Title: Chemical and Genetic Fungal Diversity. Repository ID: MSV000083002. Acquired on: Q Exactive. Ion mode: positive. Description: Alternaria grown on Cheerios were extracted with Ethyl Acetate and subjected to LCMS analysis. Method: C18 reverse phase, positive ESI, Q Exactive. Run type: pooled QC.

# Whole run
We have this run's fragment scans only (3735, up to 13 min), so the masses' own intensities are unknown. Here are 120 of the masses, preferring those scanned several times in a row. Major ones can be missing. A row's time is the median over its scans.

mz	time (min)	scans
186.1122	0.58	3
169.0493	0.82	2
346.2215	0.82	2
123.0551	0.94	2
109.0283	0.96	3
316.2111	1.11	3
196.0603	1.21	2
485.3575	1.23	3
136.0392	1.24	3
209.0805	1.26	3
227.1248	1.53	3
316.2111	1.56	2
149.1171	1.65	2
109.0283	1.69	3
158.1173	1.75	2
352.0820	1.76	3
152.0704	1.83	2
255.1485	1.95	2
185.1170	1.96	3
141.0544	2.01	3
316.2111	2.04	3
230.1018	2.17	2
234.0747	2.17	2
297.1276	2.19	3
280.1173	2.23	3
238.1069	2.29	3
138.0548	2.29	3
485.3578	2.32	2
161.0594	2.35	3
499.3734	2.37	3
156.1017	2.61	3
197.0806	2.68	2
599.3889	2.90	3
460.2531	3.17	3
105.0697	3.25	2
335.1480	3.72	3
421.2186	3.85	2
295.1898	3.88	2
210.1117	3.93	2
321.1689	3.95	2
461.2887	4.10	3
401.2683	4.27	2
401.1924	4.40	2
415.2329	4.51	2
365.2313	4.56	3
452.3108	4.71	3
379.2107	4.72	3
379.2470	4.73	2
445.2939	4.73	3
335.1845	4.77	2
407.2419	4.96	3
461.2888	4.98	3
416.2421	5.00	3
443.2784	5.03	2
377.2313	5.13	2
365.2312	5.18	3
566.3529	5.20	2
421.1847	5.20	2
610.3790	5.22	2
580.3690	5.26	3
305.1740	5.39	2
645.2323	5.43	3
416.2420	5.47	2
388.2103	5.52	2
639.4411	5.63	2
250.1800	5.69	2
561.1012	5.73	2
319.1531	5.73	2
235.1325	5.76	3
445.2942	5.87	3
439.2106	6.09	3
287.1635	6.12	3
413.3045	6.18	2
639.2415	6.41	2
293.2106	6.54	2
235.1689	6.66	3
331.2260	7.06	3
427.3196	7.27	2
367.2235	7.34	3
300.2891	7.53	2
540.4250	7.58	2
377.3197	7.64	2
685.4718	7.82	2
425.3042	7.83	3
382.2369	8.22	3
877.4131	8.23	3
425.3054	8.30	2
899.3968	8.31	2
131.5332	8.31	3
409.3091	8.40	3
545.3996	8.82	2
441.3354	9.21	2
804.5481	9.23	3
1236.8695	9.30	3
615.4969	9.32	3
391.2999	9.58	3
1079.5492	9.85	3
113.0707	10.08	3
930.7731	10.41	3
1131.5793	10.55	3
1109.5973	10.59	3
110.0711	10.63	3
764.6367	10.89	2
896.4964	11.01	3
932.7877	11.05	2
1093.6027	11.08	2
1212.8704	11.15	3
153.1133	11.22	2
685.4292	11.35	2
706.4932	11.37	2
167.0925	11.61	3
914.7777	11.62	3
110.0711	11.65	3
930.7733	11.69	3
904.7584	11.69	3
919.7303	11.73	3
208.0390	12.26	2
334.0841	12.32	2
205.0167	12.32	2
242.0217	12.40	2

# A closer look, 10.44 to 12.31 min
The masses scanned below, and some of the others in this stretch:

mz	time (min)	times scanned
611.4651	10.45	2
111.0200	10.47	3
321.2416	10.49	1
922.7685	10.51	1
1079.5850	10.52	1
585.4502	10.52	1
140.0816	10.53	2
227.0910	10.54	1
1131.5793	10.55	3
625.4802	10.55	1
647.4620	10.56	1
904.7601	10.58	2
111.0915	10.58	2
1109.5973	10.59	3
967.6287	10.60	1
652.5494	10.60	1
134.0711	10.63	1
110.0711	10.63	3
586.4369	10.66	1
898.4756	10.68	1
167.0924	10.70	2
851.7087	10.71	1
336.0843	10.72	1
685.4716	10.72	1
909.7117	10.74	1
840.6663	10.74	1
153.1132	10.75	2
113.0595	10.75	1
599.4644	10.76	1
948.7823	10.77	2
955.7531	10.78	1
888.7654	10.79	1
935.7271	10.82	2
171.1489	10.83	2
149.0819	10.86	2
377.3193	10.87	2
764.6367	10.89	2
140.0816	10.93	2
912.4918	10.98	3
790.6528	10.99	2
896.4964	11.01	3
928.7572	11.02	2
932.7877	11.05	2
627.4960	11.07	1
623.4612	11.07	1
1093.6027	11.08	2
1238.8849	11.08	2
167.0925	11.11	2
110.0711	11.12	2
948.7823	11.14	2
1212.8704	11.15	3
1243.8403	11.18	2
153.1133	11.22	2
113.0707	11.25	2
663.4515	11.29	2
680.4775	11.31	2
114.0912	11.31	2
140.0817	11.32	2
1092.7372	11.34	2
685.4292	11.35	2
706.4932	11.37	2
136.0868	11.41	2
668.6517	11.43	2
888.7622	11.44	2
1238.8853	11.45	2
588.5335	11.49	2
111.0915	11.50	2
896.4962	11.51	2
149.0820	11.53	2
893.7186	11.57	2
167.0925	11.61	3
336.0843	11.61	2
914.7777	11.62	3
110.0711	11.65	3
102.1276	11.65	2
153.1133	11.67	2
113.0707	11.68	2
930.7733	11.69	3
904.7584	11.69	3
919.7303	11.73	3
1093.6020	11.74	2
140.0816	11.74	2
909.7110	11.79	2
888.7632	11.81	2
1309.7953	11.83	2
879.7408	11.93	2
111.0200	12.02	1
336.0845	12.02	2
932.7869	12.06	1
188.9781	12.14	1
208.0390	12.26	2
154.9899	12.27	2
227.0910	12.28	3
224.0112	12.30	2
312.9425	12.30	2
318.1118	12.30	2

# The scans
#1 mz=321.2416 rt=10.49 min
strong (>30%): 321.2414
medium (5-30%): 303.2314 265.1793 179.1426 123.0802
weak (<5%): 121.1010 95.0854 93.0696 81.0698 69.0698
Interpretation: A weak lead: FA 20:4;O, C20H32O3, [M+H]+.
Fragment ions:
  321.2414 precursor
  303.2314 C20H31O2+
  265.1793 C16H25O3+
  179.1426 C12H19O+
  123.0802 C8H11O+
  121.1010 C9H13+
  95.0854 C7H11+
  93.0696 C7H9+
  81.0698 C6H9+
  69.0698 C5H9+

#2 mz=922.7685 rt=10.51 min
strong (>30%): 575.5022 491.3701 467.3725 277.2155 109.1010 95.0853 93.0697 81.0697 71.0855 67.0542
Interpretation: Ion formula probably C55H104NO9+.
Fragment ions:
  575.5022 C37H67O4+
  467.3725 C28H51O5+
  277.2155 C18H29O2+
  109.1010 C8H13+
  95.0853 C7H11+
  93.0697 C7H9+
  81.0697 C6H9+
  71.0855 C5H11+
  67.0542 C5H7+

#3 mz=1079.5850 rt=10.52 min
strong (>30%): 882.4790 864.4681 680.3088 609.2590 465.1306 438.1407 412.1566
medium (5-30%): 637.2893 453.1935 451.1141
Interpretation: Ion formula probably C51H83N8O17+.
Fragment ions:
  882.4790 C41H68N7O14+

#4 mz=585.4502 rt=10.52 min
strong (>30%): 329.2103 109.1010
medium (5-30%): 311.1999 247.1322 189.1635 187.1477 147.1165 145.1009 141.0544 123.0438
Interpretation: Ion formula probably C37H61O5+.
Fragment ions:
  329.2103 C21H29O3+
  311.1999 C21H27O2+
  247.1322 C15H19O3+
  189.1635 C14H21+
  187.1477 C14H19+
  147.1165 C11H15+
  145.1009 C11H13+
  141.0544 C7H9O3+
  123.0438 C7H7O2+
  109.1010 C8H13+

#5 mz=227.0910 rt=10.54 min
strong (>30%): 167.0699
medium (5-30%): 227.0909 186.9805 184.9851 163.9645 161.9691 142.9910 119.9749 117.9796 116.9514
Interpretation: Ion C11H15O5+, likely [M+H]+ of C11H14O5; structure open.
Fragment ions:
  227.0909 precursor
  167.0699 C9H11O3+

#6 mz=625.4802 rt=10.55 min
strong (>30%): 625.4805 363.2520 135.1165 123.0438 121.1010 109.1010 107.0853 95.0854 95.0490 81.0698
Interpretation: Ion formula probably C40H65O5+. A better scan would help confirm this.
Fragment ions:
  625.4805 precursor
  363.2520 C22H35O4+
  135.1165 C10H15+
  123.0438 C7H7O2+
  121.1010 C9H13+
  109.1010 C8H13+
  107.0853 C8H11+
  95.0854 C7H11+
  95.0490 C6H7O+
  81.0698 C6H9+

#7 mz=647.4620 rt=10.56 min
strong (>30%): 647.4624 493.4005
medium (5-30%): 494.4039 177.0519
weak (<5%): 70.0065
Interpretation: Ion formula probably C37H68KO6+.
Fragment ions:
  647.4624 precursor
  493.4005 C29H58KO3+

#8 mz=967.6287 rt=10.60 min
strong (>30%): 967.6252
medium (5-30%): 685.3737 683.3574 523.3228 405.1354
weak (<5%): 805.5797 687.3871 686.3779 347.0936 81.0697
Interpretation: By mass alone: 81.0697 C6H9+.

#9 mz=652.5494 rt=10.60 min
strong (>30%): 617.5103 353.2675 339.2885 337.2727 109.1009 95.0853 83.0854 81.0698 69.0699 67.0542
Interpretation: Ion formula probably C39H74NO6+.
Fragment ions:
  353.2675 C21H37O4+
  339.2885 C21H39O3+
  337.2727 C21H37O3+
  109.1009 C8H13+
  95.0853 C7H11+
  83.0854 C6H11+
  81.0698 C6H9+
  69.0699 C5H9+
  67.0542 C5H7+

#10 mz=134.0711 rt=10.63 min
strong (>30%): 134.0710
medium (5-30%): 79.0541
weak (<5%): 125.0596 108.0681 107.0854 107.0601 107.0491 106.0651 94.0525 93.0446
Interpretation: The ion is C7H8N3+.
Fragment ions:
  134.0710 precursor
  108.0681 C6H8N2+•
  107.0601 C6H7N2+
  94.0525 C5H6N2+•
  93.0446 C5H5N2+
  79.0541 C6H7+

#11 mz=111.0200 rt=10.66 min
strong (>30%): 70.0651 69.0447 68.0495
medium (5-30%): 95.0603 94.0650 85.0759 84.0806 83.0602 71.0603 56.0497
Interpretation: No annotation.

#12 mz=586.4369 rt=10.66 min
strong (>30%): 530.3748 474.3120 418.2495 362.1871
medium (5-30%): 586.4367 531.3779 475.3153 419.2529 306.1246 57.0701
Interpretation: Ion C36H61NO3P+, likely [M+H]+ of C36H60NO3P; structure open.
Ranked candidates for C36H60NO3P [M+H]+:
  CCCCN(CCCC)P(=O)(Oc1ccc(C(C)(C)C)cc1C(C)(C)C)Oc1ccc(C(C)(C)C)cc1C(C)(C)C (in silico) 11%
  CC(C)(C)c1cc(C(C)(C)C)c(OP(N)(=O)Oc2c(C(C)(C)C)cc(C(C)(C)C)cc2C(C)(C)C)c(C(C)(C)C)c1 (in silico) 3%
  not listed 86%
Fragment ions:
  586.4367 precursor
  530.3748 C32H53NO3P+
  474.3120 C28H45NO3P+
  418.2495 C24H37NO3P+
  362.1871 C20H29NO3P+
  306.1246 C16H21NO3P+
  57.0701 C4H9+

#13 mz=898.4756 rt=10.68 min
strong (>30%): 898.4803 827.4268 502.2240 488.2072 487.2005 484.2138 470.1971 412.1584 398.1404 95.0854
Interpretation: By mass alone: 95.0854 C7H11+.

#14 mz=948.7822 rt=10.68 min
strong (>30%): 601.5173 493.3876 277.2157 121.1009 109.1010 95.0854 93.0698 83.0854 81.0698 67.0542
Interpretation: Ion formula probably C57H106NO9+. This ion alone may not settle the call.
Fragment ions:
  601.5173 C39H69O4+
  493.3876 C30H53O5+
  277.2157 C18H29O2+
  121.1009 C9H13+
  109.1010 C8H13+
  95.0854 C7H11+
  93.0698 C7H9+
  83.0854 C6H11+
  81.0698 C6H9+
  67.0542 C5H7+

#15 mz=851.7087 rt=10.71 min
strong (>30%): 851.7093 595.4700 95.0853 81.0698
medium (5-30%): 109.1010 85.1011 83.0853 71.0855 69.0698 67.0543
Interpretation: Ion formula probably C55H95O6+.
Fragment ions:
  851.7093 precursor
  595.4700 C39H63O4+
  109.1010 C8H13+
  95.0853 C7H11+
  85.1011 C6H13+
  83.0853 C6H11+
  81.0698 C6H9+
  71.0855 C5H11+
  69.0698 C5H9+
  67.0543 C5H7+

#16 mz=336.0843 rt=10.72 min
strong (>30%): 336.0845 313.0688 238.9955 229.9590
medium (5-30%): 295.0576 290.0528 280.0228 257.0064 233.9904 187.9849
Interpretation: Not annotated.

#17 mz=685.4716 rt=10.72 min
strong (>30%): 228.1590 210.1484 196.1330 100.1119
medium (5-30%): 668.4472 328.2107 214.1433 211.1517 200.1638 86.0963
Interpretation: Ion C35H65N4O9+, likely [M+NH4]+ of C35H61N3O9; structure open.
Ranked candidates for C35H61N3O9 [M+NH4]+:
  Enniatin A1, CCC(C)C1C(=O)OC(C(C)C)C(=O)N(C)C(C(C)CC)C(=O)OC(C(C)C)C(=O)N(C)C(C(C)C)C(=O)OC(C(C)C)C(=O)N1C 10%
  CCC(C)C1C(=O)OC(C(C)C)C(=O)N(C)C(CC(C)C)C(=O)OC(C(C)C)C(=O)N(C)C(C(C)C)C(=O)OC(C(C)C)C(=O)N1C 3%
  not listed 87%
Fragment ions:
  668.4472 C35H62N3O9+
  328.2107 C17H30NO5+
  228.1590 C12H22NO3+
  214.1433 C11H20NO3+
  210.1484 C12H20NO2+
  200.1638 C11H22NO2+
  196.1330 C11H18NO2+
  100.1119 C6H14N+
  86.0963 C5H12N+

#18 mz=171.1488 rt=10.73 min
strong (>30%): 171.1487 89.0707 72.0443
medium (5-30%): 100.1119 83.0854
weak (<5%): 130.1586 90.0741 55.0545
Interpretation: Ion C9H19N2O+, likely [M+H]+ of C9H18N2O; structure open.
Ranked candidates for C9H18N2O [M+H]+:
  3-Cyclohexyl-1,1-dimethylurea, CN(C)C(=O)NC1CCCCC1 28%
  not listed 72%
Fragment ions:
  171.1487 precursor
  100.1119 C6H14N+
  89.0707 C3H9N2O+
  83.0854 C6H11+
  72.0443 C3H6NO+

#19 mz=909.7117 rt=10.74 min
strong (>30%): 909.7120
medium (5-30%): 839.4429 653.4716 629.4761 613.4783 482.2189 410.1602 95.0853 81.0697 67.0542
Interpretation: Ion formula probably C55H98NaO8+.
Fragment ions:
  909.7120 precursor
  653.4716 C39H66NaO6+
  613.4783 C37H66NaO5+
  95.0853 C7H11+
  81.0697 C6H9+
  67.0542 C5H7+

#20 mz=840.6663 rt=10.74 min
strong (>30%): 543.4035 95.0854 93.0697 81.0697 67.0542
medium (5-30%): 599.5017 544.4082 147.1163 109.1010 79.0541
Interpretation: Ion formula probably C52H90NO7+.
Fragment ions:
  599.5017 C39H67O4+
  543.4035 C34H55O5+
  147.1163 C11H15+
  109.1010 C8H13+
  95.0854 C7H11+
  93.0697 C7H9+
  81.0697 C6H9+
  79.0541 C6H7+
  67.0542 C5H7+

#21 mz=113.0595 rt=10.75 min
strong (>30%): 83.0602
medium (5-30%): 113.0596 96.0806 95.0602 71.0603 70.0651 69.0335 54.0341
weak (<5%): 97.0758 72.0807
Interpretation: By mass alone: 83.0602 C4H7N2+, 71.0603 C3H7N2+, 69.0335 C4H5O+, 54.0341 C3H4N+.

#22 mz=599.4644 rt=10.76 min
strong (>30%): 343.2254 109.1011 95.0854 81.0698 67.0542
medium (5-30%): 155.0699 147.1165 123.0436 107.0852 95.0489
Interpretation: Ion formula probably C38H63O5+.
Fragment ions:
  343.2254 C22H31O3+
  155.0699 C8H11O3+
  147.1165 C11H15+
  123.0436 C7H7O2+
  109.1011 C8H13+
  107.0852 C8H11+
  95.0854 C7H11+
  95.0489 C6H7O+
  81.0698 C6H9+
  67.0542 C5H7+

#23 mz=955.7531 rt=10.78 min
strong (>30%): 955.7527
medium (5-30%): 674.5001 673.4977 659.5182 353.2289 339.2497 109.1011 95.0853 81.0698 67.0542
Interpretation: Ion formula probably C57H104NaO9+.
Fragment ions:
  955.7527 precursor
  673.4977 C39H70NaO7+
  353.2289 C18H34NaO5+
  339.2497 C18H36NaO4+
  109.1011 C8H13+
  95.0853 C7H11+
  81.0698 C6H9+
  67.0542 C5H7+

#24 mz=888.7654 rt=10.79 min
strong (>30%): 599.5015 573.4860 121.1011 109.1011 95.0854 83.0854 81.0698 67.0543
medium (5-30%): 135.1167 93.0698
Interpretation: Ion formula probably C55H102NO7+.
Fragment ions:
  599.5015 C39H67O4+
  573.4860 C37H65O4+
  135.1167 C10H15+
  121.1011 C9H13+
  109.1011 C8H13+
  95.0854 C7H11+
  93.0698 C7H9+
  83.0854 C6H11+
  81.0698 C6H9+
  67.0543 C5H7+

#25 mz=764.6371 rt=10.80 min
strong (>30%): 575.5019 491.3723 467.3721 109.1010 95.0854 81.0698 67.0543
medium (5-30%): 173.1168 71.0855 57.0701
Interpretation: Ion formula probably C46H86NO7+.
Fragment ions:
  575.5019 C37H67O4+
  491.3723 C30H51O5+
  467.3721 C28H51O5+
  173.1168 C9H17O3+
  109.1010 C8H13+
  95.0854 C7H11+
  81.0698 C6H9+
  71.0855 C5H11+
  67.0543 C5H7+
  57.0701 C4H9+

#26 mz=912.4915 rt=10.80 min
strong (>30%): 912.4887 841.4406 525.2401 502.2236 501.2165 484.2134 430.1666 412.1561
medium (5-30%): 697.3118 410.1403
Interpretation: Unknown.

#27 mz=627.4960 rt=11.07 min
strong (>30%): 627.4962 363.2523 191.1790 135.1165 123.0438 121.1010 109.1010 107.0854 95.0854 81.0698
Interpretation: Formula only (level 4): C40H66O5, [M+H]+.
Fragment ions:
  627.4962 precursor
  363.2523 C22H35O4+
  191.1790 C14H23+
  135.1165 C10H15+
  123.0438 C7H7O2+
  121.1010 C9H13+
  109.1010 C8H13+
  107.0854 C8H11+
  95.0854 C7H11+
  81.0698 C6H9+

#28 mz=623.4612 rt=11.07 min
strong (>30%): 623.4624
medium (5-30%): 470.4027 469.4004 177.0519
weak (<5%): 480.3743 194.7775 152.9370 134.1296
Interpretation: Ion formula probably C38H64NaO5+. This ion alone may not settle the call.
Fragment ions:
  623.4624 precursor
  469.4004 C30H54NaO2+
  177.0519 C8H10NaO3+

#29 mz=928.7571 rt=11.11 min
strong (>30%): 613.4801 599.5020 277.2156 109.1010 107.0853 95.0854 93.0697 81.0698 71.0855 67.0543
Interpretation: The ion is C55H103NNaO8+. This ion alone may not settle the call.
Fragment ions:
  613.4801 C37H66NaO5+
  277.2156 C18H29O2+
  109.1010 C8H13+
  107.0853 C8H11+
  95.0854 C7H11+
  93.0697 C7H9+
  81.0698 C6H9+
  71.0855 C5H11+
  67.0543 C5H7+

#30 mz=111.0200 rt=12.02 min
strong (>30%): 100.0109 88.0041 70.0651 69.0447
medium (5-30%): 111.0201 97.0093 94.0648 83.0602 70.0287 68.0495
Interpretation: No confident match or formula.

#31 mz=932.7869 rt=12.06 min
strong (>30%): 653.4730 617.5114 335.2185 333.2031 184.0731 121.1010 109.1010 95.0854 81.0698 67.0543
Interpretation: By mass alone: 121.1010 C9H13+, 109.1010 C8H13+, 95.0854 C7H11+, 81.0698 C6H9+, 67.0543 C5H7+.

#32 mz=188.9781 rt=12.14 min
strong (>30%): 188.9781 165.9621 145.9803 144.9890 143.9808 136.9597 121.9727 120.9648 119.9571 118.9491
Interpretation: Reads as inorganic or metal-containing ion.

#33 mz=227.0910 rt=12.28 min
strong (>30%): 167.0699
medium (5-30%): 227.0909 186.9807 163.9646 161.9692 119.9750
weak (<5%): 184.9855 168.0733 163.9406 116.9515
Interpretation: Ion C11H15O5+, likely [M+H]+ of C11H14O5; structure open.
Fragment ions:
  227.0909 precursor
  167.0699 C9H11O3+

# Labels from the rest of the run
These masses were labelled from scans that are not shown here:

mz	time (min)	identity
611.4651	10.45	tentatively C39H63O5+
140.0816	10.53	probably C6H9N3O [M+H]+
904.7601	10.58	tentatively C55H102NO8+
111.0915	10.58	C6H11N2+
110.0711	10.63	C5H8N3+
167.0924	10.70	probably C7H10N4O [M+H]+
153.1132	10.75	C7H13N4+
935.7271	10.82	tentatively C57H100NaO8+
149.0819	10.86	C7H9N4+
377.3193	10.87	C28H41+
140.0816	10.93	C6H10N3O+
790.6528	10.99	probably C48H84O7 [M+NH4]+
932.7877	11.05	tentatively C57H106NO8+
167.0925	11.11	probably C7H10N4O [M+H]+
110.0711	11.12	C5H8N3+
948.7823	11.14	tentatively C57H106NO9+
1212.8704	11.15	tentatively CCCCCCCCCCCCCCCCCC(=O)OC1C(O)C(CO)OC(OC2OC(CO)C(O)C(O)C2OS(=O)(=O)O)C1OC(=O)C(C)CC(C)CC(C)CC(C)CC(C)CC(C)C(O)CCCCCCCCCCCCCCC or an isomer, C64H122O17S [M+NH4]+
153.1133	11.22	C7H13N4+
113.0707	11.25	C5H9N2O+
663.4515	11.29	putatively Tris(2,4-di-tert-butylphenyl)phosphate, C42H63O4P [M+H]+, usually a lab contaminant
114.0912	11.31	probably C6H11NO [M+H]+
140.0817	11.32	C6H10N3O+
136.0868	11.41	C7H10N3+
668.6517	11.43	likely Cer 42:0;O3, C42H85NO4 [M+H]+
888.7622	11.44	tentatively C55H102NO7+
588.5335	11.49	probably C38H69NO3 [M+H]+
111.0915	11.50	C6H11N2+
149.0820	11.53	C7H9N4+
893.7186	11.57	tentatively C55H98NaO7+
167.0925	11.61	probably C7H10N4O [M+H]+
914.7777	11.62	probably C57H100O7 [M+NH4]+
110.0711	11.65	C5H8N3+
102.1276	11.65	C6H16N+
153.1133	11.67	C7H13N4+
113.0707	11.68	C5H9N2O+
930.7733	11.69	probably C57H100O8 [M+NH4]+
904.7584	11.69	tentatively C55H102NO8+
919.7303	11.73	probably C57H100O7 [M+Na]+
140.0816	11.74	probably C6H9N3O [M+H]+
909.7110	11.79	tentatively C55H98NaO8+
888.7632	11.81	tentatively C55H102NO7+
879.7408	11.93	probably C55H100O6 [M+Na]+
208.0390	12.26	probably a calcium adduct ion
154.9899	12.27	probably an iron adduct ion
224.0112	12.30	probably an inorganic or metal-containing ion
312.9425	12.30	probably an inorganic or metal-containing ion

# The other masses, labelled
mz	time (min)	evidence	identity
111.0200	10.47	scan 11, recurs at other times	not assigned (perhaps background, or a peak's tail)
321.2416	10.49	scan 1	tentatively FA 20:4;O, C20H32O3 [M+H]+
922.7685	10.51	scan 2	tentatively C55H104NO9+
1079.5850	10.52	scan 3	tentatively C51H83N8O17+
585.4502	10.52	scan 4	tentatively C37H61O5+
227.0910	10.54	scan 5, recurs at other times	probably C11H14O5 [M+H]+ (perhaps background, or a peak's tail)
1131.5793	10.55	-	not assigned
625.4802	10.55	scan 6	tentatively C40H65O5+
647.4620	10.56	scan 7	tentatively C37H68KO6+
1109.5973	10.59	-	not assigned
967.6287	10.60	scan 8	not assigned
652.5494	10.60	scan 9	tentatively C39H74NO6+
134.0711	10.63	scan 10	C7H8N3+
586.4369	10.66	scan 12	probably C36H60NO3P [M+H]+
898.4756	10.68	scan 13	not assigned
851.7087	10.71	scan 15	tentatively C55H95O6+
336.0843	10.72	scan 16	not assigned
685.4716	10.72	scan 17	probably C35H61N3O9 [M+NH4]+
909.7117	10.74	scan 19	tentatively C55H98NaO8+
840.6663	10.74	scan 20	tentatively C52H90NO7+
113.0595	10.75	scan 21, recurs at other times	not assigned (perhaps background, or a peak's tail)
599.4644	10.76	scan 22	tentatively C38H63O5+
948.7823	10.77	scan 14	tentatively C57H106NO9+
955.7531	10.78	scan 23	tentatively C57H104NaO9+
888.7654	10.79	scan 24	tentatively C55H102NO7+
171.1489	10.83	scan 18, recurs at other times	probably C9H18N2O [M+H]+ (perhaps background, or a peak's tail)
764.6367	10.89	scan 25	tentatively C46H86NO7+
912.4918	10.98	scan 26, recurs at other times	not assigned (perhaps background, or a peak's tail)
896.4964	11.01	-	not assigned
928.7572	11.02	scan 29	probably C55H103NNaO8+
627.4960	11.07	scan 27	probably C40H66O5 [M+H]+
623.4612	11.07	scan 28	tentatively C38H64NaO5+
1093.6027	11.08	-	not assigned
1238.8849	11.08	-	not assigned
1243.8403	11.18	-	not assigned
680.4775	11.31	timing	probably [M+NH4]+ of the molecule that gives 663.4515 (putatively Tris(2,4-di-tert-butylphenyl)phosphate), usually a lab contaminant
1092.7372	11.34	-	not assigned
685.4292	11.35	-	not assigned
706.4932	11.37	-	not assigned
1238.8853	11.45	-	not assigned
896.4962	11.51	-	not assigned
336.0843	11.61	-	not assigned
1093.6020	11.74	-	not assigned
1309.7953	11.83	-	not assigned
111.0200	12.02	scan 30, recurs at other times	not assigned (perhaps background, or a peak's tail)
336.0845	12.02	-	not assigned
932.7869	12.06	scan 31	not assigned
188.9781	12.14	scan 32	probably an inorganic or metal-containing ion
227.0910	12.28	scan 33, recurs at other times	probably C11H14O5 [M+H]+ (perhaps background, or a peak's tail)
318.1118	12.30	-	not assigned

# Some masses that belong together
- At 11.29 min, 2 masses probably come from one molecule, putatively Tris(2,4-di-tert-butylphenyl)phosphate (C42H63O4P), usually a lab contaminant: 663.4515 [M+H]+ and 680.4775 [M+NH4]+.